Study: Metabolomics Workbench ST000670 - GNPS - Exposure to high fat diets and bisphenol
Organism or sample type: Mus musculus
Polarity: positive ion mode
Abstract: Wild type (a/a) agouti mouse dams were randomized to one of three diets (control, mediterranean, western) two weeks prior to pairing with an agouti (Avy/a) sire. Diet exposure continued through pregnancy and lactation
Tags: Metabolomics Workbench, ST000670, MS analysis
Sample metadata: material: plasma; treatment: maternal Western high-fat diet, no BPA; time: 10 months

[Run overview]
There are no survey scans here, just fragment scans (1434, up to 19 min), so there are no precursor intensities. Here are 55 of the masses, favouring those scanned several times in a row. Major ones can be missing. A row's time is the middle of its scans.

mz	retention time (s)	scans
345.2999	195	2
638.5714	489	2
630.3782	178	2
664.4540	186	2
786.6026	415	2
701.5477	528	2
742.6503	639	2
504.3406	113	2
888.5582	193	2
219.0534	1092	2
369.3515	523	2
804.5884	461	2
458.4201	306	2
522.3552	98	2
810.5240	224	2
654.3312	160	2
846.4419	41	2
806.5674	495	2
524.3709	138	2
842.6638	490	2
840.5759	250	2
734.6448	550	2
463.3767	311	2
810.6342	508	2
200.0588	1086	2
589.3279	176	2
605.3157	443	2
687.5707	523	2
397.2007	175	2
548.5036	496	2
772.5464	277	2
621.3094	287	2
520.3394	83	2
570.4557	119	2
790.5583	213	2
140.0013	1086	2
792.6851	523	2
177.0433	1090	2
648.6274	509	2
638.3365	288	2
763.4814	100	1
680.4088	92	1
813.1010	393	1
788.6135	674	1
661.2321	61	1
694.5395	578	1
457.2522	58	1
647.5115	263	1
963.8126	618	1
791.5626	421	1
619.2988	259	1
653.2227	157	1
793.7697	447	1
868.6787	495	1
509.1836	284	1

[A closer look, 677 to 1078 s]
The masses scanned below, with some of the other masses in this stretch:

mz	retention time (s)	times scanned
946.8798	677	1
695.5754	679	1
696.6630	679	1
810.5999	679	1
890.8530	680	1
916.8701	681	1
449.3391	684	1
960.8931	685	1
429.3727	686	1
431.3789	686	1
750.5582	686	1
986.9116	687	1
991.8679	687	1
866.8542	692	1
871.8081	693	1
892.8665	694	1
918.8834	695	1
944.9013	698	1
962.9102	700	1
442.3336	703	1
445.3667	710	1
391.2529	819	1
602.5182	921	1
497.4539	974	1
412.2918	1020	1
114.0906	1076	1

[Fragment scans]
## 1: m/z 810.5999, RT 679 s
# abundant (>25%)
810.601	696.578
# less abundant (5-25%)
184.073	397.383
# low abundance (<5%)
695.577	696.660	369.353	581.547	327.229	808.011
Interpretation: Fragments are those of a phosphatidylcholine. Mass fits PC 38:4, C46H84NO8P, as [M+H]+.
Peak assignments:
- m/z 369.353 C27H45+
- m/z 397.383 C29H49+
- m/z 695.577 C42H80O5P+
- m/z 810.601 C46H85NO8P+ precursor

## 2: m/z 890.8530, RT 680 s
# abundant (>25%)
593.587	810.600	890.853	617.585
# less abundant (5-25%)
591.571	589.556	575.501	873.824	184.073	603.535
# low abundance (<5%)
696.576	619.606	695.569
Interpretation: Tentative composition C57H112NO5+.
Peak assignments:
- m/z 589.556 C39H73O3+
- m/z 591.571 C39H75O3+
- m/z 593.587 C39H77O3+
- m/z 617.585 C41H77O3+
- m/z 873.824 C57H109O5+ (NH3 lost)
- m/z 890.853 C57H112NO5+ precursor

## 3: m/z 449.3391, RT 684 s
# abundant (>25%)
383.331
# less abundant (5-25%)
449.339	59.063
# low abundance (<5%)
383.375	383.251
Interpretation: Ranked ion formulas (unconfirmed): C31H45O2+, score 0.19.

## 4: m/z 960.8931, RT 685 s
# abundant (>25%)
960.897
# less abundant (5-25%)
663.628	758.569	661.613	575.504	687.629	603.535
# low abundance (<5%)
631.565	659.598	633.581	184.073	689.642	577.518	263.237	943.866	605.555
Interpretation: Level 3: TG 58:2 | C61H114O6 | [M+NH4]+.
Peak assignments:
- m/z 263.237 C18H31O+
- m/z 575.504 C37H67O4+
- m/z 577.518 C37H69O4+
- m/z 603.535 C39H71O4+
- m/z 631.565 C41H75O4+
- m/z 633.581 C41H77O4+
- m/z 659.598 C43H79O4+
- m/z 661.613 C43H81O4+
- m/z 663.628 C43H83O4+
- m/z 687.629 C45H83O4+
- m/z 689.642 C45H85O4+
- m/z 943.866 C61H115O6+ (NH3 lost)
- m/z 960.897 C61H118NO6+ precursor

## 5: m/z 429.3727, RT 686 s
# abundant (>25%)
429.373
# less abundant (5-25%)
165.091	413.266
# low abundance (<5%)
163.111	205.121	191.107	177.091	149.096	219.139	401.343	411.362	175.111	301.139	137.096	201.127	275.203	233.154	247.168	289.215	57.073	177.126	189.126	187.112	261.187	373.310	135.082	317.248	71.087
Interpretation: The ion is C29H49O2+. (p = 0.99).
Peak assignments:
- m/z 137.096 C9H13O+
- m/z 149.096 C10H13O+
- m/z 165.091 C10H13O2+
- m/z 175.111 C12H15O+
- m/z 177.091 C11H13O2+
- m/z 191.107 C12H15O2+
- m/z 219.139 C14H19O2+
- m/z 401.343 C27H45O2+ (C2H4 lost)
- m/z 411.362 C29H47O+ (H2O lost)
- m/z 429.373 C29H49O2+ precursor
Ranked candidates:
- Cc1c(C)c2c(c(C)c1O)C=CC(C)(CCCC(C)CCCC(C)CCCC(C)C)O2 as [M+H]+ (12%)
- Tocopherylquinone, CC1=C(C)C(=O)C(CCC(C)(O)CCCC(C)CCCC(C)CCCC(C)C)=C(C)C1=O as [M+H-H2O]+ (9%)
- Cc1c(C)c2c(c(C)c1O)CCC(C)(CCCC(C)CCCC(C)CCCC(C)(C)O)O2 as [M+H-H2O]+ (4%)
- 13-hydroxy-alpha-tocopherol, Cc1c(C)c2c(c(C)c1O)CCC(C)(CCCC(C)CCCC(C)CCCC(C)CO)O2 as [M+H-H2O]+ (3%)
- other (72%)

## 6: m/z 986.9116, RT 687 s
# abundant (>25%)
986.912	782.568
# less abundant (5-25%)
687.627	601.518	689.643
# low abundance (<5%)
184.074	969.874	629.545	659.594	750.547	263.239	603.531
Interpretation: [M+NH4]+ of TG 60:3, C63H116O6 (rule-based lipid annotation).
Peak assignments:
- m/z 601.518 C39H69O4+
- m/z 687.627 C45H83O4+
- m/z 689.643 C45H85O4+
- m/z 986.912 C63H120NO6+ precursor

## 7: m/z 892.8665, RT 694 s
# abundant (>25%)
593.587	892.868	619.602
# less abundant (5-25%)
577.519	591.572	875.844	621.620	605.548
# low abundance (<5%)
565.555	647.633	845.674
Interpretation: Tentative composition C57H114NO5+.
Peak assignments:
- m/z 565.555 C37H73O3+
- m/z 591.572 C39H75O3+
- m/z 593.587 C39H77O3+
- m/z 619.602 C41H79O3+
- m/z 621.620 C41H81O3+
- m/z 875.844 C57H111O5+ (NH3 lost)
- m/z 892.868 C57H114NO5+ precursor

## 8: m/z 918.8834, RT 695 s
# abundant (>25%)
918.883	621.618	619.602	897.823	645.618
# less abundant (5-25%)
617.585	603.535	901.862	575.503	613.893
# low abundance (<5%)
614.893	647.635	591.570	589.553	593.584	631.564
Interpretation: Tentative composition C59H116NO5+.
Peak assignments:
- m/z 617.585 C41H77O3+
- m/z 619.602 C41H79O3+
- m/z 621.618 C41H81O3+
- m/z 645.618 C43H81O3+
- m/z 647.635 C43H83O3+
- m/z 901.862 C59H113O5+ (NH3 lost)
- m/z 918.883 C59H116NO5+ precursor

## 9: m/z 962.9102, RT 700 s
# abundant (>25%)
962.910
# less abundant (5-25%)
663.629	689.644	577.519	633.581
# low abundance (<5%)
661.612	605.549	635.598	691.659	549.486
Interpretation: triacylglycerol; TG 58:1; C61H116O6; [M+NH4]+.
Peak assignments:
- m/z 577.519 C37H69O4+
- m/z 605.549 C39H73O4+
- m/z 633.581 C41H77O4+
- m/z 635.598 C41H79O4+
- m/z 661.612 C43H81O4+
- m/z 663.629 C43H83O4+
- m/z 689.644 C45H85O4+
- m/z 691.659 C45H87O4+
- m/z 962.910 C61H120NO6+ precursor

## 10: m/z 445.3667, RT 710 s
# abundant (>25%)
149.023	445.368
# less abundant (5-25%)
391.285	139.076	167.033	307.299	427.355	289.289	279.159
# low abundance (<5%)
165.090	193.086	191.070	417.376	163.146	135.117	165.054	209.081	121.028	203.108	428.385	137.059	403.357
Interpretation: Tentative composition C29H49O3+. (p = 0.66).
Peak assignments:
- m/z 139.076 C8H11O2+
- m/z 149.023 C8H5O3+
- m/z 289.289 C21H37+
- m/z 307.299 C21H39O+
- m/z 427.355 C29H47O2+ (H2O lost)
- m/z 445.368 C29H49O3+ precursor

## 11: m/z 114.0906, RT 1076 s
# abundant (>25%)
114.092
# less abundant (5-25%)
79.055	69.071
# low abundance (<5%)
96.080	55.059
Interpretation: [M+H]+ of C6H11NO, probably Caprolactam, OC1=NCCCCC1. (p = 0.71).
Peak assignments:
- m/z 69.071 C5H9+ (CH3NO lost)
- m/z 79.055 C6H7+ (H2O + NH3 lost)
- m/z 96.080 C6H10N+ (H2O lost)
- m/z 114.092 C6H12NO+ precursor
Ranked candidates for C6H11NO [M+H]+:
- Caprolactam, OC1=NCCCCC1 (71%)
- Cyclohexanone oxime, ON=C1CCCCC1 (7%)
- other (22%)

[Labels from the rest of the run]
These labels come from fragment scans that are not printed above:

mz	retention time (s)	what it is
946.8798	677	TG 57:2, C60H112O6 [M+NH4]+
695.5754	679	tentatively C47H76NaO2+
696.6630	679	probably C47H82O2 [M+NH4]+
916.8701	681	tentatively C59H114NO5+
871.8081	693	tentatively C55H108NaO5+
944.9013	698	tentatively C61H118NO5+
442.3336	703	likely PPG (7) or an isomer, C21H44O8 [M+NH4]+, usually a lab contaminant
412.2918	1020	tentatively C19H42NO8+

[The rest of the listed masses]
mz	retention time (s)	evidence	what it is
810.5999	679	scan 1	PC 38:4, C46H84NO8P [M+H]+
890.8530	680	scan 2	tentatively C57H112NO5+
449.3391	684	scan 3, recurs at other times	not assigned (perhaps background, or a peak's tail)
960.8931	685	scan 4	TG 58:2, C61H114O6 [M+NH4]+
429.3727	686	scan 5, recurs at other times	C29H49O2+ (perhaps background, or a peak's tail)
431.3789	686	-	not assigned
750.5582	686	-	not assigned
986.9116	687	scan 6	TG 60:3, C63H116O6 [M+NH4]+
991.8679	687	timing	probably [M+Na]+ of the molecule that gives 986.9116 (TG 60:3)
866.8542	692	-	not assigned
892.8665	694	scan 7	tentatively C57H114NO5+
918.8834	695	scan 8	tentatively C59H116NO5+
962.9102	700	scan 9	TG 58:1, C61H116O6 [M+NH4]+
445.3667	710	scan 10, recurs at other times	tentatively C29H49O3+ (perhaps background, or a peak's tail)
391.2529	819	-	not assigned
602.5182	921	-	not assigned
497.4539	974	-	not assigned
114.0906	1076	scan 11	likely Caprolactam, C6H11NO [M+H]+, usually a lab contaminant

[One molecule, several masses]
- At 687 s, 2 masses probably come from one molecule, TG 60:3 (C63H116O6): 986.9116 [M+NH4]+ and 991.8679 [M+Na]+.